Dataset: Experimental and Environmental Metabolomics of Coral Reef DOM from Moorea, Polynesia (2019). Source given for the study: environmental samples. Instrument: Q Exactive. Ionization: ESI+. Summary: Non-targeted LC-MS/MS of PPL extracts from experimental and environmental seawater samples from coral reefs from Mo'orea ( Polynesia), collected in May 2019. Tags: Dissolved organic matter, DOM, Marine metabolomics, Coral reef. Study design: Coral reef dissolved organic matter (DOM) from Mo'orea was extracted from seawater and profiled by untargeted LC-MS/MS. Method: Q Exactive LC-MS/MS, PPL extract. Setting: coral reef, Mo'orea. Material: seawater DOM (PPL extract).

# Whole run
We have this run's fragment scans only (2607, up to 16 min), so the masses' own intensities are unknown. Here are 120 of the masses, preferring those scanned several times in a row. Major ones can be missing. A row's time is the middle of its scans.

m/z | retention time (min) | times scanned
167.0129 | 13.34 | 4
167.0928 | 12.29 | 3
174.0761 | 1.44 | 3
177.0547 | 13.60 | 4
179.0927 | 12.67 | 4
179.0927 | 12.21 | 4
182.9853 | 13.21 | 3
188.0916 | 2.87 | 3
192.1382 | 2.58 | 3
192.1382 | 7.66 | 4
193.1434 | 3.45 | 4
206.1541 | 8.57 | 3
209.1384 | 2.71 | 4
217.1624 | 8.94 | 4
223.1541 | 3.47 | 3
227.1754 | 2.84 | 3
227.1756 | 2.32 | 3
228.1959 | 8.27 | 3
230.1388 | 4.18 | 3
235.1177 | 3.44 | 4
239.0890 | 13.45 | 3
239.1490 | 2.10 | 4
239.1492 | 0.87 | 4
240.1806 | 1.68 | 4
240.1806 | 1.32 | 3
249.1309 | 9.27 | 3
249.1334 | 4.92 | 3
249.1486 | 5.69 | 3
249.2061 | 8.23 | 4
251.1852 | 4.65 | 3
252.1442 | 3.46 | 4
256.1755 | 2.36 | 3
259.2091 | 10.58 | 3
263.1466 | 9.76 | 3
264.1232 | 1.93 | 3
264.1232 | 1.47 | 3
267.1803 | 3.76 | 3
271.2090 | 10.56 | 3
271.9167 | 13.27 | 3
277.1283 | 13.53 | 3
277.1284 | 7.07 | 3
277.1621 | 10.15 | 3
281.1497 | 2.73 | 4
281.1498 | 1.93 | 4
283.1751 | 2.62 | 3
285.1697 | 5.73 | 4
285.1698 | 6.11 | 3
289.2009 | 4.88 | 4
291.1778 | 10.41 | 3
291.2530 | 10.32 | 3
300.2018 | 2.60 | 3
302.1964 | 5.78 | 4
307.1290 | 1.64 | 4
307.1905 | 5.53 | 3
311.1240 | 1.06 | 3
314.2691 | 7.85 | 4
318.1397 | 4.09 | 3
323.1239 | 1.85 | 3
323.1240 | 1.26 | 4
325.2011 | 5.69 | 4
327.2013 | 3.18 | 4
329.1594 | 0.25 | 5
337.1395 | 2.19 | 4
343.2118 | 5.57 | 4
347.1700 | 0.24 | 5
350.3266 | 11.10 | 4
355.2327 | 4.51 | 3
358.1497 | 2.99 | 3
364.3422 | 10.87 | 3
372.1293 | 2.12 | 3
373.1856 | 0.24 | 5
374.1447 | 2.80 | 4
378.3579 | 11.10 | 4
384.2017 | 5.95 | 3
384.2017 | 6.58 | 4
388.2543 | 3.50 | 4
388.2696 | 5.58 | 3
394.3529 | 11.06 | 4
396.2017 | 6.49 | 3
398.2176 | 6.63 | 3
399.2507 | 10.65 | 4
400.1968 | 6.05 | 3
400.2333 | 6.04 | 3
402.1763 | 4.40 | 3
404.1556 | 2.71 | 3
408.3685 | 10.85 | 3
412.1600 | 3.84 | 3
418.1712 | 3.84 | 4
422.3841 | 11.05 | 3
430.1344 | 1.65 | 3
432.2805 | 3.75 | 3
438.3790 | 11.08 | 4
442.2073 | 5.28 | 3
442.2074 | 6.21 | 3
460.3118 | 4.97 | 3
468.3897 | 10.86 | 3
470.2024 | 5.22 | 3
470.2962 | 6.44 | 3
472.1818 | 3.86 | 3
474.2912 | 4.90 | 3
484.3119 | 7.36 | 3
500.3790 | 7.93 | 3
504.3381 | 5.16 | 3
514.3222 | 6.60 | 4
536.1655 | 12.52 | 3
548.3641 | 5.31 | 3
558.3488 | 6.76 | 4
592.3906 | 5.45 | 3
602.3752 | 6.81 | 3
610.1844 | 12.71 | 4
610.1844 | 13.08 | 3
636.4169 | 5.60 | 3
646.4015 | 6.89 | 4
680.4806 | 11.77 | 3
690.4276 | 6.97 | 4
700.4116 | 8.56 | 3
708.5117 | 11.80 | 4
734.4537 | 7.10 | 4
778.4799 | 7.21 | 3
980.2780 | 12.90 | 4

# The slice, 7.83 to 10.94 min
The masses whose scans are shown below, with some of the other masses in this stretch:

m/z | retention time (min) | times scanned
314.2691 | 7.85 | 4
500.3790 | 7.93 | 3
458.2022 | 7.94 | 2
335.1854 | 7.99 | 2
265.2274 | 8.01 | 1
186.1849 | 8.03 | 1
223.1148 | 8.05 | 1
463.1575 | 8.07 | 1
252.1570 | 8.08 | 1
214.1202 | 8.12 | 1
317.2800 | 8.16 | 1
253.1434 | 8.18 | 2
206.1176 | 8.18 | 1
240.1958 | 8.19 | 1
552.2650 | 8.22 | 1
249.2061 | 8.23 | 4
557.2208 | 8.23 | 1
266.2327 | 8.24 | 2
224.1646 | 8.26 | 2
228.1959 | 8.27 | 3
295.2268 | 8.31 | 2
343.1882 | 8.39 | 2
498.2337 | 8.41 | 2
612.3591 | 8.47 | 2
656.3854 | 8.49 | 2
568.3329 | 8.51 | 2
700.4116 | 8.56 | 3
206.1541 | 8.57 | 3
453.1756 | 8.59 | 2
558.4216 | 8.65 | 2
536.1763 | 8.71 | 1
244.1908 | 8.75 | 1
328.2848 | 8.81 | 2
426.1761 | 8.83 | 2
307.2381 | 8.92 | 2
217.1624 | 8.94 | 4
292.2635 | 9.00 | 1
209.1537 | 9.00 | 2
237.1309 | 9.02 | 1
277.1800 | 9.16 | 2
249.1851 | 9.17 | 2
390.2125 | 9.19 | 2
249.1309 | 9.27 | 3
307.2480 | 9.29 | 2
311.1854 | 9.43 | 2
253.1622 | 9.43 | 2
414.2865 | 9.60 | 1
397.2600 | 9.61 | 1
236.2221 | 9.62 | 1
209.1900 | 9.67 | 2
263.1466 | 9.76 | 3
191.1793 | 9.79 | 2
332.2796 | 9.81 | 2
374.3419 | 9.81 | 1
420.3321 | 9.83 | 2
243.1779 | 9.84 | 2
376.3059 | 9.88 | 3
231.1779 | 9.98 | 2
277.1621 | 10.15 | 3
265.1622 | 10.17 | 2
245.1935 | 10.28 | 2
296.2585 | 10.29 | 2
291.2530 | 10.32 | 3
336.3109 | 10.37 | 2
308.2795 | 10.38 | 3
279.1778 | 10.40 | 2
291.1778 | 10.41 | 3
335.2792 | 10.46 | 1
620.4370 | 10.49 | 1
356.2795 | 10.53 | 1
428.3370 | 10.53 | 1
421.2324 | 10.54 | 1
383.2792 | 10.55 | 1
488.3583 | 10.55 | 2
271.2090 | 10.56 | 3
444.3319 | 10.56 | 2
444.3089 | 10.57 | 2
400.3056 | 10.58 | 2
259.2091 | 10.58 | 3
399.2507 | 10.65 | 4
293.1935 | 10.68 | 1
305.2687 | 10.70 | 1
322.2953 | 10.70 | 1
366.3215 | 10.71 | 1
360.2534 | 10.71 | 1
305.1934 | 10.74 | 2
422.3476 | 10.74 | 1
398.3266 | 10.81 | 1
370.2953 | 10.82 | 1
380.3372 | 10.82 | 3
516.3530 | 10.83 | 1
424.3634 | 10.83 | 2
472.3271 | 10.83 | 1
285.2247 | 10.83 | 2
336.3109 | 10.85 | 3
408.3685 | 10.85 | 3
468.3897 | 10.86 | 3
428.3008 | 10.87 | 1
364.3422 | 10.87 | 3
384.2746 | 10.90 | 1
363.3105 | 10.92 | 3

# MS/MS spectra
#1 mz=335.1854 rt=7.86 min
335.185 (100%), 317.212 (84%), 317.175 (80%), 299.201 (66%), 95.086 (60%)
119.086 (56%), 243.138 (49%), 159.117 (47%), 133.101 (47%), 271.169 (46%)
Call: Composition C19H27O5+; not identified further. Confidence 1.00.
Peaks: m/z 335.185 precursor; m/z 317.175 C19H25O4+ (loss of H2O); m/z 271.169 C18H23O2+ (loss of CH2O2 + H2O); m/z 243.138 C16H19O2+ (loss of C3H8O3); m/z 159.117 C12H15+; m/z 133.101 C10H13+; m/z 119.086 C9H11+; m/z 95.086 C7H11+

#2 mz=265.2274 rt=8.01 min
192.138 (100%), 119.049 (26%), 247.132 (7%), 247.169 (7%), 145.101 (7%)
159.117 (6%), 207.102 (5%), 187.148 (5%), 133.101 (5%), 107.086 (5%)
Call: Tentative composition C16H29N2O+. This spectrum alone may not be enough to confirm it. Confidence 0.71.
Peaks: m/z 192.138 C12H18NO+ (loss of C4H11N); m/z 187.148 C14H19+; m/z 145.101 C11H13+; m/z 133.101 C10H13+; m/z 119.049 C8H7O+; m/z 107.086 C8H11+

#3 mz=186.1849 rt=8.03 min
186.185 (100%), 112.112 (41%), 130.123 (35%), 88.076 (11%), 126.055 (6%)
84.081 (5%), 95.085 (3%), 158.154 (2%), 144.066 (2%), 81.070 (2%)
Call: Ion C11H24NO+, likely [M+H]+ of C11H23NO; structure open. Confidence 0.85.
Peaks: m/z 186.185 precursor; m/z 158.154 C9H20NO+ (loss of C2H4); m/z 130.123 C7H16NO+ (loss of C4H8); m/z 112.112 C7H14N+ (loss of C4H10O); m/z 95.085 C7H11+; m/z 88.076 C4H10NO+ (loss of C7H14); m/z 84.081 C5H10N+; m/z 81.070 C6H9+

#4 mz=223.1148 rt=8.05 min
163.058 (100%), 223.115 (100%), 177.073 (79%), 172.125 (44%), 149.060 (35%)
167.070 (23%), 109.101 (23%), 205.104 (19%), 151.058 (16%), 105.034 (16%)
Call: Ion C13H19OS+, likely [M+H]+ of C13H18OS; structure open. Confidence 0.80.
Peaks: m/z 223.115 precursor; m/z 205.104 C13H17S+ (loss of H2O); m/z 177.073 C11H13S+ (loss of C2H6O); m/z 172.125 C13H16+•; m/z 163.058 C10H11S+ (loss of C3H8O); m/z 151.058 C9H11S+ (loss of C4H8O); m/z 109.101 C8H13+; m/z 105.034 C7H5O+

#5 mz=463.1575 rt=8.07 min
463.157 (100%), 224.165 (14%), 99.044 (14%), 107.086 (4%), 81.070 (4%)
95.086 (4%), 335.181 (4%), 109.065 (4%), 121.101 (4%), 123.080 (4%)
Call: Tentative composition C21H28NaO10+. Confidence 0.78.
Peaks: m/z 463.157 precursor; m/z 123.080 C8H11O+; m/z 121.101 C9H13+; m/z 109.065 C7H9O+; m/z 107.086 C8H11+; m/z 99.044 C5H7O2+; m/z 95.086 C7H11+; m/z 81.070 C6H9+

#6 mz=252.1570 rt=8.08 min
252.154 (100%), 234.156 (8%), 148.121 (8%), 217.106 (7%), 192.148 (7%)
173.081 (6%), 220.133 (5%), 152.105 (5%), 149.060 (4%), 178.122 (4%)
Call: Not annotated.

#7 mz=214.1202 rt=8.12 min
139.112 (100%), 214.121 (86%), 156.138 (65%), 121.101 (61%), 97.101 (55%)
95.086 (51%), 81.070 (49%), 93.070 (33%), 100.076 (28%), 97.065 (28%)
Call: Tentative composition C12H17NNaO+. A better scan would help confirm this. Confidence 0.74.
Peaks: m/z 214.121 precursor; m/z 139.112 C9H15O+ (loss of C3H2NNa); m/z 121.101 C9H13+ (loss of C3H4NNaO); m/z 100.076 C5H10NO+; m/z 97.101 C7H13+; m/z 97.065 C6H9O+; m/z 95.086 C7H11+; m/z 93.070 C7H9+; m/z 81.070 C6H9+

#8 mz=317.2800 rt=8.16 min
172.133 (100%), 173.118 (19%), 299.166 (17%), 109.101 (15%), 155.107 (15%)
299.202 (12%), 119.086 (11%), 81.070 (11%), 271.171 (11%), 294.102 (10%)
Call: Fragments with one fitting formula: 173.118 C9H17O3+, 172.133 C9H18NO2+, 109.101 C8H13+, 81.070 C6H9+. Tentative formulas, best first: C17H37N2O3+ 0.30.

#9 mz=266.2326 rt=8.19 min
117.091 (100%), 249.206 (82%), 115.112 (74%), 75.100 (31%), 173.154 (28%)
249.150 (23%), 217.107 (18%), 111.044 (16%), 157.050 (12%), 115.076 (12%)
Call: Tentatively Tri(propylene glycol) butyl ether, CCCCOCC(C)OCC(C)OCC(C)O or a related isomer (C13H28O4, [M+NH4]+). Confidence 0.54. Class: Organooxygen compounds.
Peaks: m/z 249.206 C13H29O4+ (loss of NH3); m/z 173.154 C10H21O2+; m/z 117.091 C6H13O2+; m/z 115.112 C7H15O+; m/z 115.076 C6H11O2+

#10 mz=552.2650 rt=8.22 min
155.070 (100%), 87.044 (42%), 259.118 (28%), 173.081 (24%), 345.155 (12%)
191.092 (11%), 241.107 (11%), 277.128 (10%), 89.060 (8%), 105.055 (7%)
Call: Likely CC(O)CC(=O)OC(C)CC(=O)OC(C)CC(=O)OC(C)CC(=O)OC(C)CC(=O)OC(C)CC(=O)O (C24H38O13, [M+NH4]+). Confidence 0.76.
Candidates for C24H38O13 [M+NH4]+, with the chance of each: CC(O)CC(=O)OC(C)CC(=O)OC(C)CC(=O)OC(C)CC(=O)OC(C)CC(=O)OC(C)CC(=O)O, p=76%; other, p=24%
Peaks: m/z 345.155 C16H25O8+; m/z 277.128 C12H21O7+; m/z 259.118 C12H19O6+; m/z 241.107 C12H17O5+; m/z 191.092 C8H15O5+; m/z 173.081 C8H13O4+; m/z 155.070 C8H11O3+; m/z 105.055 C4H9O3+; m/z 89.060 C4H9O2+; m/z 87.044 C4H7O2+

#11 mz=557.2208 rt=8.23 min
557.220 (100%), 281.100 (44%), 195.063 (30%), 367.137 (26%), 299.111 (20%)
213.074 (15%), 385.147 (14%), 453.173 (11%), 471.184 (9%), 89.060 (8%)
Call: Elutes with scan 10, and the two masses fit one molecule, C24H38O13, as [M+NH4]+ there and [M+Na]+ here. [M+Na]+ of C24H38O13; best candidate, uncertain: CC(O)CC(=O)OC(C)CC(=O)OC(C)CC(=O)OC(C)CC(=O)OC(C)CC(=O)OC(C)CC(=O)O. Confidence 0.53. Class: Carboxylic acids and derivatives.
Candidates for C24H38O13 [M+Na]+, with the chance of each: CC(O)CC(=O)OC(C)CC(=O)OC(C)CC(=O)OC(C)CC(=O)OC(C)CC(=O)OC(C)CC(=O)O, p=53%; other, p=47%
Peaks: m/z 557.220 precursor; m/z 471.184 C20H32NaO11+ (loss of C4H6O2); m/z 453.173 C20H30NaO10+; m/z 385.147 C16H26NaO9+; m/z 367.137 C16H24NaO8+; m/z 299.111 C12H20NaO7+; m/z 281.100 C12H18NaO6+; m/z 213.074 C8H14NaO5+; m/z 195.063 C8H12NaO4+; m/z 89.060 C4H9O2+

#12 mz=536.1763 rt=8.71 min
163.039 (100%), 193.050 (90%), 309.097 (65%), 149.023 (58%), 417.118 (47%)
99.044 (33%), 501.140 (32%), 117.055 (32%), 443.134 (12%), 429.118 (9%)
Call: Ion C25H30NO12+, likely [M+NH4]+ of C25H26O12; structure open. Confidence 0.99. Class: Carboxylic acids and derivatives.
Peaks: m/z 501.140 C25H25O11+ (loss of H2O + NH3); m/z 443.134 C23H23O9+ (loss of C2H7NO3); m/z 429.118 C22H21O9+; m/z 417.118 C21H21O9+; m/z 309.097 C15H17O7+; m/z 193.050 C10H9O4+; m/z 163.039 C9H7O3+; m/z 149.023 C8H5O3+; m/z 117.055 C5H9O3+; m/z 99.044 C5H7O2+

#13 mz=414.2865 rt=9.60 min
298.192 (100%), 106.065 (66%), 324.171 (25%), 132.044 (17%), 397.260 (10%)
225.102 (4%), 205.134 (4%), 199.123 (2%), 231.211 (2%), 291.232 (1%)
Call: Ion C23H36N5O2+, likely [M+NH4]+ of C23H32N4O2; structure open. Confidence 0.97. Class: Benzene and substituted derivatives.
Candidates for C23H32N4O2 [M+NH4]+, with the chance of each: CCCCNC(=O)Nc1ccc(Cc2ccc(NC(=O)NCCCC)cc2)cc1, p=47%; CC(C)CNC(=O)Nc1ccc(Cc2ccc(NC(=O)NCC(C)C)cc2)cc1, p=16%; other, p=37%
Peaks: m/z 397.260 C23H33N4O2+ (loss of NH3); m/z 298.192 C18H24N3O+; m/z 225.102 C14H13N2O+; m/z 132.044 C8H6NO+; m/z 106.065 C7H8N+

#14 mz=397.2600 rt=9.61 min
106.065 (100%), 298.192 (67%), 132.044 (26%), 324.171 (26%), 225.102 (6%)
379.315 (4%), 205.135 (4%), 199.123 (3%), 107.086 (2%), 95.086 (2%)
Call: Elutes with scan 13, and the two masses fit one molecule, C23H32N4O2, as [M+NH4]+ there and [M+H]+ here. [M+H]+ of C23H32N4O2; best candidate, uncertain: CCCCNC(=O)Nc1ccc(Cc2ccc(NC(=O)NCCCC)cc2)cc1. Confidence 0.52. Class: Benzene and substituted derivatives.
Candidates for C23H32N4O2 [M+H]+, with the chance of each: CCCCNC(=O)Nc1ccc(Cc2ccc(NC(=O)NCCCC)cc2)cc1, p=52%; CC(C)CNC(=O)Nc1ccc(Cc2ccc(NC(=O)NCC(C)C)cc2)cc1, p=13%; other, p=35%
Peaks: m/z 324.171 C19H22N3O2+ (loss of C4H11N); m/z 298.192 C18H24N3O+ (loss of C5H9NO); m/z 225.102 C14H13N2O+; m/z 132.044 C8H6NO+; m/z 106.065 C7H8N+

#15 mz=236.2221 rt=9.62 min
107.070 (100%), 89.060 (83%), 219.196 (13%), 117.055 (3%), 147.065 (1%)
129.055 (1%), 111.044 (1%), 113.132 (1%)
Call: Ion C12H30NO3+, likely [M+NH4]+ of C12H26O3; structure open. Confidence 0.96. Class: Organooxygen compounds.
Candidates for C12H26O3 [M+NH4]+, with the chance of each: 2-(2-octoxyethoxy)ethanol, CCCCCCCCOCCOCCO, p=42%; 1-methoxy-3-octoxypropan-2-ol, CCCCCCCCOCC(O)COC, p=4%; other, p=54%
Peaks: m/z 219.196 C12H27O3+ (loss of NH3); m/z 107.070 C4H11O3+

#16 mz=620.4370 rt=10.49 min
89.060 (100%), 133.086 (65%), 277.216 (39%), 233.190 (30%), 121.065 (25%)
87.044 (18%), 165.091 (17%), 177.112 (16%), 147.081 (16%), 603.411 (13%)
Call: Level 3: related to the [M+NH4]+ ion of Nonoxynol-9, CCCCCCCCCc1ccc(OCCOCCOCCOCCOCCOCCOCCOCCOCCO)cc1, with -CH2 (-14.0157 Da). Ion C32H62NO10+, neutral C32H58O10. Suggests one CH2 fewer (demethylated form or lower homolog). The link is tentative.
Peaks: m/z 603.411 C32H59O10+ (loss of NH3); m/z 277.216 C18H29O2+; m/z 233.190 C16H25O+; m/z 177.112 C8H17O4+; m/z 165.091 C10H13O2+; m/z 147.081 C10H11O+; m/z 133.086 C6H13O3+; m/z 121.065 C8H9O+; m/z 89.060 C4H9O2+; m/z 87.044 C4H7O2+

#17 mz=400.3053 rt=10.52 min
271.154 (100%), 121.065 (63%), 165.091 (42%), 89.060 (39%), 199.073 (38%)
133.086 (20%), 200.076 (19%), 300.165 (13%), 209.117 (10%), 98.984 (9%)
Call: Tentatively Triton X-45(n=4), CC(C)(C)CC(C)(C)c1ccc(OCCOCCOCCOCCO)cc1 or a related isomer (C22H38O5, [M+NH4]+). Confidence 0.51.
Candidates for C22H38O5 [M+NH4]+, with the chance of each: Triton X-45(n=4), CC(C)(C)CC(C)(C)c1ccc(OCCOCCOCCOCCO)cc1, p=35%; other, p=65%
Peaks: m/z 271.154 C14H23O5+; m/z 209.117 C12H17O3+; m/z 165.091 C10H13O2+; m/z 121.065 C8H9O+

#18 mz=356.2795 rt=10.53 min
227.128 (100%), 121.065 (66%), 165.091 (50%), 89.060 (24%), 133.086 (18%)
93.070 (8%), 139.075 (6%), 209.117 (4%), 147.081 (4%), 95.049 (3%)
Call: Composition C20H38NO4+; not identified further. Confidence 1.00. Class: Benzene and substituted derivatives.
Peaks: m/z 227.128 C12H19O4+; m/z 165.091 C10H13O2+; m/z 139.075 C8H11O2+; m/z 121.065 C8H9O+; m/z 93.070 C7H9+

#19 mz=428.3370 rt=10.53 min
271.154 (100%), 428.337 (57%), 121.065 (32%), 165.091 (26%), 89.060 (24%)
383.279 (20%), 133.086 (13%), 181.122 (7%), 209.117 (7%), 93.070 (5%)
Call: Ion C24H46NO5+, likely [M+NH4]+ of C24H42O5; structure open. Confidence 0.96. Class: Benzene and substituted derivatives.
Peaks: m/z 428.337 precursor; m/z 383.279 C22H39O5+ (loss of C2H7N); m/z 271.154 C14H23O5+; m/z 209.117 C12H17O3+; m/z 181.122 C11H17O2+; m/z 165.091 C10H13O2+; m/z 121.065 C8H9O+; m/z 93.070 C7H9+

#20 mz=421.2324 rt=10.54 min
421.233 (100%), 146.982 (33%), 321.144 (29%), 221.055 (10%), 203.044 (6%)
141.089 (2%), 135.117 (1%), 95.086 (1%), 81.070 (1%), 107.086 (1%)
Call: Ion C18H39NaO7P+, likely [M+Na]+ of C18H39O7P; structure open. Confidence 1.00. Class: Organic phosphoric acids and derivatives.
Candidates for C18H39O7P [M+Na]+, with the chance of each: Tri(butoxyethyl)phosphate, CCCCOCCOP(=O)(OCCOCCCC)OCCOCCCC, p=17%; other, p=83%
Peaks: m/z 421.233 precursor; m/z 321.144 C12H27NaO6P+; m/z 221.055 C6H15NaO5P+; m/z 203.044 C6H13NaO4P+; m/z 146.982 C2H5NaO4P+; m/z 141.089 C6H14NaO2+; m/z 135.117 C10H15+

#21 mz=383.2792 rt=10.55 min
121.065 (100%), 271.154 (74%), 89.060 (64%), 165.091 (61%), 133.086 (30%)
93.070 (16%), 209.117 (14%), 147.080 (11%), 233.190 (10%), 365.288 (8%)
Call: Comes out with scan 17, and together they fit one molecule, C22H38O5, as [M+NH4]+ there and [M+H]+ here. The ion is then C22H39O5+.
Peaks: m/z 271.154 C14H23O5+; m/z 233.190 C16H25O+; m/z 209.117 C12H17O3+; m/z 165.091 C10H13O2+; m/z 147.080 C10H11O+; m/z 121.065 C8H9O+; m/z 93.070 C7H9+

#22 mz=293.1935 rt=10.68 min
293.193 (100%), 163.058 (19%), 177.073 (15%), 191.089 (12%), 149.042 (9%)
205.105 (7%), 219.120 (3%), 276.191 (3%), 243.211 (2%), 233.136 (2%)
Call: Composition C18H29OS+; not identified further. Confidence 0.96.
Peaks: m/z 293.193 precursor; m/z 276.191 C18H28S+•; m/z 243.211 C18H27+ (loss of H2OS); m/z 233.136 C15H21S+ (loss of C3H8O); m/z 219.120 C14H19S+ (loss of C4H10O); m/z 205.105 C13H17S+ (loss of C5H12O); m/z 191.089 C12H15S+; m/z 177.073 C11H13S+; m/z 163.058 C10H11S+; m/z 149.042 C9H9S+

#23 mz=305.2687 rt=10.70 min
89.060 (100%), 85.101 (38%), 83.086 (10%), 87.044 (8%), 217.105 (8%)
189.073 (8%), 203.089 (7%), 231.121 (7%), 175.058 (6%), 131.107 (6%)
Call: Ion C17H37O4+, likely [M+H]+ of C17H36O4; structure open. Confidence 0.99. Class: Organooxygen compounds.
Candidates for C17H36O4 [M+H]+, with the chance of each: CCCCCCCCCCOCCOCCOCC(C)O (in silico), p=17%; CCCCCCCCCCOCCOCCOCCCO (in silico), p=3%; other, p=80%
Peaks: m/z 131.107 C7H15O2+; m/z 87.044 C4H7O2+; m/z 85.101 C6H13+; m/z 83.086 C6H11+

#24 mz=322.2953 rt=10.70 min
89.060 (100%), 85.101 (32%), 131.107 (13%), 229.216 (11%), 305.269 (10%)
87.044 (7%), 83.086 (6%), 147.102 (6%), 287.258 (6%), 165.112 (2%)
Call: Comes out with scan 23, and the two masses fit one molecule, C17H36O4, as [M+H]+ there and [M+NH4]+ here. So this ion is probably C17H40NO4+.
Candidates for C17H36O4 [M+NH4]+, with the chance of each: CCCCCCCCCCOCCOCCOCC(C)O (in silico), p=16%; other, p=84%
Peaks: m/z 305.269 C17H37O4+ (loss of NH3); m/z 287.258 C17H35O3+ (loss of H2O + NH3); m/z 229.216 C14H29O2+; m/z 147.102 C7H15O3+; m/z 131.107 C7H15O2+; m/z 87.044 C4H7O2+; m/z 85.101 C6H13+; m/z 83.086 C6H11+

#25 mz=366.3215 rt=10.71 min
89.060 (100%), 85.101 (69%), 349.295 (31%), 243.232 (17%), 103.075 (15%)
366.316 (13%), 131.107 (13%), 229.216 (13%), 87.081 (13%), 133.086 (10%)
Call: Ion C19H44NO5+, likely [M+NH4]+ of C19H40O5; structure open. Confidence 0.99. Class: Organooxygen compounds.
Peaks: m/z 349.295 C19H41O5+ (loss of NH3); m/z 131.107 C7H15O2+; m/z 103.075 C5H11O2+; m/z 87.081 C5H11O+; m/z 85.101 C6H13+

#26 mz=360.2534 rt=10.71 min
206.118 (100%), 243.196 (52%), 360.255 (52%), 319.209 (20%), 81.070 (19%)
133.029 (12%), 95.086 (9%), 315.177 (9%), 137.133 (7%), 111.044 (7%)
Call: Composition C22H34NO3+; not identified further. Confidence 0.98.
Peaks: m/z 360.255 precursor; m/z 243.196 C14H27O3+; m/z 206.118 C12H16NO2+; m/z 137.133 C10H17+; m/z 133.029 C8H5O2+; m/z 111.044 C6H7O2+; m/z 95.086 C7H11+; m/z 81.070 C6H9+

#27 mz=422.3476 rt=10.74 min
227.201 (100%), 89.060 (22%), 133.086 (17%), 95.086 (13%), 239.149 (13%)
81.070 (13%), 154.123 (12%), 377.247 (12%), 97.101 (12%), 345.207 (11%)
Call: Tentative composition C22H48NO6+. Confidence 0.78.
Peaks: m/z 239.149 C10H23O6+; m/z 227.201 C14H27O2+; m/z 154.123 C9H16NO+; m/z 97.101 C7H13+; m/z 95.086 C7H11+; m/z 81.070 C6H9+

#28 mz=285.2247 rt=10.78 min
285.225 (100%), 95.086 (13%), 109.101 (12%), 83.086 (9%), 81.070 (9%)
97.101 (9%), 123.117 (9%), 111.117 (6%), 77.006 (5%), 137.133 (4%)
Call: Ion C17H33OS+, likely [M+H]+ of C17H32OS; structure open. Confidence 0.91.
Peaks: m/z 285.225 precursor; m/z 137.133 C10H17+; m/z 123.117 C9H15+; m/z 111.117 C8H15+; m/z 109.101 C8H13+; m/z 97.101 C7H13+; m/z 95.086 C7H11+; m/z 83.086 C6H11+; m/z 81.070 C6H9+; m/z 77.006 C2H5OS+

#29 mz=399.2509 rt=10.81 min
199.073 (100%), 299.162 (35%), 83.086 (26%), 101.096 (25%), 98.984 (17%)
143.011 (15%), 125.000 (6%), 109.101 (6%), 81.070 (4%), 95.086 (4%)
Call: C18H39O7P, [M+H]+: Tri(butoxyethyl)phosphate or an isomer (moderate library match). CCCCOCCOP(=O)(OCCOCCCC)OCCOCCCC. Class: Organic acids and derivatives > Organic phosphoric acids and derivatives.
Peaks: m/z 299.162 C12H28O6P+; m/z 199.073 C6H16O5P+; m/z 143.011 C2H8O5P+; m/z 125.000 C2H6O4P+; m/z 101.096 C6H13O+; m/z 98.984 H4O4P+; m/z 83.086 C6H11+

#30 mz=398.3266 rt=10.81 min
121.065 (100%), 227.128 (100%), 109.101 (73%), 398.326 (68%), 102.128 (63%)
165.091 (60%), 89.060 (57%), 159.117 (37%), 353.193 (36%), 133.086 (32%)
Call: Composition C23H44NO4+; not identified further. Confidence 0.97.
Peaks: m/z 398.326 precursor; m/z 227.128 C12H19O4+; m/z 165.091 C10H13O2+; m/z 159.117 C12H15+; m/z 121.065 C8H9O+; m/z 109.101 C8H13+

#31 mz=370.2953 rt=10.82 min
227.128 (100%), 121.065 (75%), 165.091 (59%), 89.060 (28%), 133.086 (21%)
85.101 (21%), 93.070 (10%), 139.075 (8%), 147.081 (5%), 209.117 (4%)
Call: Ion C21H40NO4+, likely [M+NH4]+ of C21H36O4; structure open. Confidence 0.99. Class: Phenol ethers.
Candidates for C21H36O4 [M+NH4]+, with the chance of each: CCCCCCC(C)(C)c1ccc(OCCOCCOCCO)cc1, p=29%; other, p=71%
Peaks: m/z 227.128 C12H19O4+; m/z 165.091 C10H13O2+; m/z 147.081 C10H11O+; m/z 139.075 C8H11O2+; m/z 121.065 C8H9O+; m/z 93.070 C7H9+; m/z 85.101 C6H13+

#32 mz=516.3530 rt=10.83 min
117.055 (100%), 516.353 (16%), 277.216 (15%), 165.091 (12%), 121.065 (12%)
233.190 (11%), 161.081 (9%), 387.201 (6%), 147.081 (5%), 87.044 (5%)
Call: Ion C27H50NO8+, likely [M+NH4]+ of C27H46O8; structure open. Confidence 1.00. Class: Benzene and substituted derivatives.
Candidates for C27H46O8 [M+NH4]+, with the chance of each: COC(=O)COCCOCCOCCOCCOCCOc1ccc(C(C)(C)CC(C)(C)C)cc1 (in silico), p=23%; other, p=77%
Peaks: m/z 516.353 precursor; m/z 387.201 C19H31O8+; m/z 277.216 C18H29O2+; m/z 233.190 C16H25O+; m/z 165.091 C10H13O2+; m/z 161.081 C7H13O4+; m/z 147.081 C10H11O+; m/z 121.065 C8H9O+; m/z 117.055 C5H9O3+; m/z 87.044 C4H7O2+

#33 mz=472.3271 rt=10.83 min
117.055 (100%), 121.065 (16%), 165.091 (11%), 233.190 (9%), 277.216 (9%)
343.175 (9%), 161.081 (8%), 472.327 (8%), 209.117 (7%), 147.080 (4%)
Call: Ion C25H46NO7+, likely [M+NH4]+ of C25H42O7; structure open. Confidence 0.99. Class: Benzene and substituted derivatives.
Candidates for C25H42O7 [M+NH4]+, with the chance of each: COC(=O)COCCOCCOCCOCCOc1ccc(C(C)(C)CC(C)(C)C)cc1 (in silico), p=21%; CCCCCCCCc1ccc(OCCOCCOCCOCCOCC(=O)OC)cc1, p=4%; other, p=75%
Peaks: m/z 472.327 precursor; m/z 343.175 C17H27O7+; m/z 277.216 C18H29O2+; m/z 233.190 C16H25O+; m/z 209.117 C12H17O3+; m/z 165.091 C10H13O2+; m/z 161.081 C7H13O4+; m/z 147.080 C10H11O+; m/z 121.065 C8H9O+; m/z 117.055 C5H9O3+

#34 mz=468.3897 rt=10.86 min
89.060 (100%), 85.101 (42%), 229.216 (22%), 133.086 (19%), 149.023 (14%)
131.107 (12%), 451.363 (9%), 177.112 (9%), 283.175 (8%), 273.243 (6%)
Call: Ion C24H54NO7+, likely [M+NH4]+ of C24H50O7; structure open. Confidence 0.99.
Peaks: m/z 451.363 C24H51O7+ (loss of NH3); m/z 283.175 C12H27O7+; m/z 229.216 C14H29O2+; m/z 131.107 C7H15O2+; m/z 85.101 C6H13+

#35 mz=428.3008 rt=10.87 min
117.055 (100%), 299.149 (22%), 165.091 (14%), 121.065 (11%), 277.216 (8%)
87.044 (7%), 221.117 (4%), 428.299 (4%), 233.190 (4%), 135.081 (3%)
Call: Ion C23H42NO6+, likely [M+NH4]+ of C23H38O6; structure open. Confidence 0.99. Class: Benzene and substituted derivatives.
Candidates for C23H38O6 [M+NH4]+, with the chance of each: COC(=O)COCCOCCOCCOc1ccc(C(C)(C)CC(C)(C)C)cc1 (in silico), p=20%; CCCCCCCCc1ccc(OCCOCCOCCOCC(=O)OC)cc1, p=4%; other, p=76%
Peaks: m/z 428.299 precursor; m/z 299.149 C15H23O6+; m/z 277.216 C18H29O2+; m/z 233.190 C16H25O+; m/z 221.117 C13H17O3+; m/z 165.091 C10H13O2+; m/z 121.065 C8H9O+; m/z 117.055 C5H9O3+; m/z 87.044 C4H7O2+

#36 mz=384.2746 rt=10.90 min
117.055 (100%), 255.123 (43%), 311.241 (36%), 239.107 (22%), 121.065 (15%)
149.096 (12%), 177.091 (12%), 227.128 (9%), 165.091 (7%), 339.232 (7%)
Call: Ion C21H38NO5+, likely [M+NH4]+ of C21H34O5; structure open. Confidence 0.93. Class: Benzene and substituted derivatives.
Candidates for C21H34O5 [M+NH4]+, with the chance of each: COC(=O)COCCOCCOc1ccc(C(C)(C)CC(C)(C)C)cc1 (in silico), p=17%; other, p=83%
Peaks: m/z 255.123 C13H19O5+; m/z 227.128 C12H19O4+; m/z 177.091 C11H13O2+; m/z 165.091 C10H13O2+; m/z 149.096 C10H13O+; m/z 121.065 C8H9O+; m/z 117.055 C5H9O3+

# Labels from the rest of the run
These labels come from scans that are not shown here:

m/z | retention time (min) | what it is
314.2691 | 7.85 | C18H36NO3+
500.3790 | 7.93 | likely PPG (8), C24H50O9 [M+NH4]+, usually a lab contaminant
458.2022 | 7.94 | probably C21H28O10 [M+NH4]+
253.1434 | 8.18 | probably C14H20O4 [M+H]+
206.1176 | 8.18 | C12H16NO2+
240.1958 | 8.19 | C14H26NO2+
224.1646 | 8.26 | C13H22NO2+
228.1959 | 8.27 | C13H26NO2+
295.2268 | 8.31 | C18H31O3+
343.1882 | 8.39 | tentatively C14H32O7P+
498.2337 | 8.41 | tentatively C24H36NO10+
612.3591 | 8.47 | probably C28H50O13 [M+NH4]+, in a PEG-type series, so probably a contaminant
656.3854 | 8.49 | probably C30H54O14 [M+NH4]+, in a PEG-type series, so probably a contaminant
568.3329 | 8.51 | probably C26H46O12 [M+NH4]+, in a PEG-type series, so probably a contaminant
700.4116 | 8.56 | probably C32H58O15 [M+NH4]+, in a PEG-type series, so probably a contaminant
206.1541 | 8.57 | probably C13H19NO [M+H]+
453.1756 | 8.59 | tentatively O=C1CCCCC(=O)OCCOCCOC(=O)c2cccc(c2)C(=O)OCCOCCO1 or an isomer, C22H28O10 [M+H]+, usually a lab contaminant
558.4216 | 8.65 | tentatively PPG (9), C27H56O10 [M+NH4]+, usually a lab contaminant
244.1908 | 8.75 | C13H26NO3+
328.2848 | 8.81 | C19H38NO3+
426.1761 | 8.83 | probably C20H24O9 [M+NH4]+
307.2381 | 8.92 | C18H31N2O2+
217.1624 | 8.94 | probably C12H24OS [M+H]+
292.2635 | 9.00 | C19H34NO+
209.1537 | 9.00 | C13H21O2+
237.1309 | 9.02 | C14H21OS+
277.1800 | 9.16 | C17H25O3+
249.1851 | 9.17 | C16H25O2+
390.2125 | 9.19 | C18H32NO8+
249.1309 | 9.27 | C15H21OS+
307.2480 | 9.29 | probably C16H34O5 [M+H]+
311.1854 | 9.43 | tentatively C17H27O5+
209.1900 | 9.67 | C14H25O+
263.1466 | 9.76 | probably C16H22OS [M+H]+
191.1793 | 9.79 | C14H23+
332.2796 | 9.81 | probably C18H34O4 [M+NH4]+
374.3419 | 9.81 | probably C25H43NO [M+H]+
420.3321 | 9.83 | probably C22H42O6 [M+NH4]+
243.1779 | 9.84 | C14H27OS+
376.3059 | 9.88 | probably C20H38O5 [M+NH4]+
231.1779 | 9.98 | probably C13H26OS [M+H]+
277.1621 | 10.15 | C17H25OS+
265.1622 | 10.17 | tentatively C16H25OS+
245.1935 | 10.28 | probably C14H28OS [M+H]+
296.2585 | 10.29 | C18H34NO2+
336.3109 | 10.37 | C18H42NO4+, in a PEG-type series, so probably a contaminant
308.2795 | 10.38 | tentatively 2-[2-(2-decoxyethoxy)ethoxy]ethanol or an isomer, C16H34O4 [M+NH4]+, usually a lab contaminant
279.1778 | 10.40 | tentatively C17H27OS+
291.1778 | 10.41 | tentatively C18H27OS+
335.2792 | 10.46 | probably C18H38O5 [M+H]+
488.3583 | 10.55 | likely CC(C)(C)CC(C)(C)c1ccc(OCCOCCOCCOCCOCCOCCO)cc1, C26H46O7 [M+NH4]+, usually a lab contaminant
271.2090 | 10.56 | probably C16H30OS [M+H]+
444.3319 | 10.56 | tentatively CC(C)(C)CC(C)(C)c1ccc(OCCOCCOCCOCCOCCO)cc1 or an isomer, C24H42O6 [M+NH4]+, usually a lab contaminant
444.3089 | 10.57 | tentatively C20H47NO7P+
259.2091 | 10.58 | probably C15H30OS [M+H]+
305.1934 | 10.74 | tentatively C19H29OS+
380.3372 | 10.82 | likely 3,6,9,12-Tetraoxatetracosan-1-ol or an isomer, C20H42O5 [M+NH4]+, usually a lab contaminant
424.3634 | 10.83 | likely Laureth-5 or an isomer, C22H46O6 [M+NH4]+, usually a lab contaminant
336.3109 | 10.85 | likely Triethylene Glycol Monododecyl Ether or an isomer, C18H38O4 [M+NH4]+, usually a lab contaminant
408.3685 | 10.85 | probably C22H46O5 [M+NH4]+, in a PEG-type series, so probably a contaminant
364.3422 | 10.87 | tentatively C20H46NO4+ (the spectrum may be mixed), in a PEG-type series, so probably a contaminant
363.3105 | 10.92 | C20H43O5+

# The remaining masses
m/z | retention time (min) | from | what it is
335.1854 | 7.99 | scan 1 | C19H27O5+
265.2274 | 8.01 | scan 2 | tentatively C16H29N2O+
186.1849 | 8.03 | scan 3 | probably C11H23NO [M+H]+
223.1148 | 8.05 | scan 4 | probably C13H18OS [M+H]+
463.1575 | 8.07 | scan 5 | tentatively C21H28NaO10+
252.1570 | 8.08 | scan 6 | unknown
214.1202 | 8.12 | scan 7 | tentatively C12H17NNaO+
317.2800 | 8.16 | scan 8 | unknown
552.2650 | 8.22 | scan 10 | likely CC(O)CC(=O)OC(C)CC(=O)OC(C)CC(=O)OC(C)CC(=O)OC(C)CC(=O)OC(C)CC(=O)O, C24H38O13 [M+NH4]+, usually a lab contaminant
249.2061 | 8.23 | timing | probably [M+H]+ of the molecule that gives 266.2327 (tentatively Tri(propylene glycol) butyl ether or an isomer), usually a lab contaminant
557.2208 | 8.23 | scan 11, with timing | probably [M+Na]+ of the molecule that gives 552.2650 (C24H38O13), usually a lab contaminant
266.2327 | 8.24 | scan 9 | tentatively Tri(propylene glycol) butyl ether or an isomer, C13H28O4 [M+NH4]+, usually a lab contaminant
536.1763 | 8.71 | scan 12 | probably C25H26O12 [M+NH4]+
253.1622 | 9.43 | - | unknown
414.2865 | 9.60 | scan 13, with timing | probably [M+NH4]+ of the molecule that gives 397.2600 (tentatively CCCCNC(=O)Nc1ccc(Cc2ccc(NC(=O)NCCCC)cc2)cc1), usually a lab contaminant
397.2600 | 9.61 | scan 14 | tentatively CCCCNC(=O)Nc1ccc(Cc2ccc(NC(=O)NCCCC)cc2)cc1, C23H32N4O2 [M+H]+, usually a lab contaminant
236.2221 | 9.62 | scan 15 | probably C12H26O3 [M+NH4]+
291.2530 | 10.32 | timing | probably [M+H]+ of the molecule that gives 308.2795 (tentatively 2-[2-(2-decoxyethoxy)ethoxy]ethanol or an isomer), usually a lab contaminant
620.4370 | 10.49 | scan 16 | probably C32H58O10 [M+NH4]+, in a PEG-type series, so probably a contaminant
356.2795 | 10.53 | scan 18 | C20H38NO4+, in a PEG-type series, so probably a contaminant
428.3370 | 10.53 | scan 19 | probably C24H42O5 [M+NH4]+
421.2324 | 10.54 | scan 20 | probably C18H39O7P [M+Na]+
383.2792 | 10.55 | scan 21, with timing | probably [M+H]+ of the molecule that gives 400.3056 (tentatively Triton X-45(n=4) or an isomer), usually a lab contaminant
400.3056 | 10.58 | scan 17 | tentatively Triton X-45(n=4) or an isomer, C22H38O5 [M+NH4]+, usually a lab contaminant
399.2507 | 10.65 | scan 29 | tentatively Tri(butoxyethyl)phosphate or an isomer, C18H39O7P [M+H]+, usually a lab contaminant
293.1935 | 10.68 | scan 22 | C18H29OS+
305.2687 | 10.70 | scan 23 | probably C17H36O4 [M+H]+
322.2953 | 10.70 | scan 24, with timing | probably [M+NH4]+ of the molecule that gives 305.2687 (C17H36O4)
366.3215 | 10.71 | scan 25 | probably C19H40O5 [M+NH4]+
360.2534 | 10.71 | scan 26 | C22H34NO3+
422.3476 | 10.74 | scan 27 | tentatively C22H48NO6+
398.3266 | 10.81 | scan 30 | C23H44NO4+
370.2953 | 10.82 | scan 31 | probably C21H36O4 [M+NH4]+
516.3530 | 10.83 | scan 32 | probably C27H46O8 [M+NH4]+
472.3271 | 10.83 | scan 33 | probably C25H42O7 [M+NH4]+
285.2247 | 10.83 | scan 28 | probably C17H32OS [M+H]+
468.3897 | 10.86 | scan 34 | probably C24H50O7 [M+NH4]+, in a PEG-type series, so probably a contaminant
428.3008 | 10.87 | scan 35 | probably C23H38O6 [M+NH4]+
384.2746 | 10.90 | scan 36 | probably C21H34O5 [M+NH4]+

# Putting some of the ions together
- At 8.22 min, 2 masses probably come from one molecule, likely CC(O)CC(=O)OC(C)CC(=O)OC(C)CC(=O)OC(C)CC(=O)OC(C)CC(=O)OC(C)CC(=O)O (C24H38O13), usually a lab contaminant: 552.2650 [M+NH4]+ and 557.2208 [M+Na]+.
- At 8.24 min, 2 masses probably come from one molecule, tentatively Tri(propylene glycol) butyl ether or an isomer (C13H28O4), usually a lab contaminant: 266.2327 [M+NH4]+ and 249.2061 [M+H]+.
- At 9.61 min, 2 masses probably come from one molecule, tentatively CCCCNC(=O)Nc1ccc(Cc2ccc(NC(=O)NCCCC)cc2)cc1 (C23H32N4O2), usually a lab contaminant: 397.2600 [M+H]+ and 414.2865 [M+NH4]+.
- At 10.38 min, 2 masses probably come from one molecule, tentatively 2-[2-(2-decoxyethoxy)ethoxy]ethanol or an isomer (C16H34O4), usually a lab contaminant: 308.2795 [M+NH4]+ and 291.2530 [M+H]+.
- At 10.58 min, 2 masses probably come from one molecule, tentatively Triton X-45(n=4) or an isomer (C22H38O5), usually a lab contaminant: 400.3056 [M+NH4]+ and 383.2792 [M+H]+.
- At 10.70 min, 2 masses probably come from one molecule, C17H36O4: 305.2687 [M+H]+ and 322.2953 [M+NH4]+.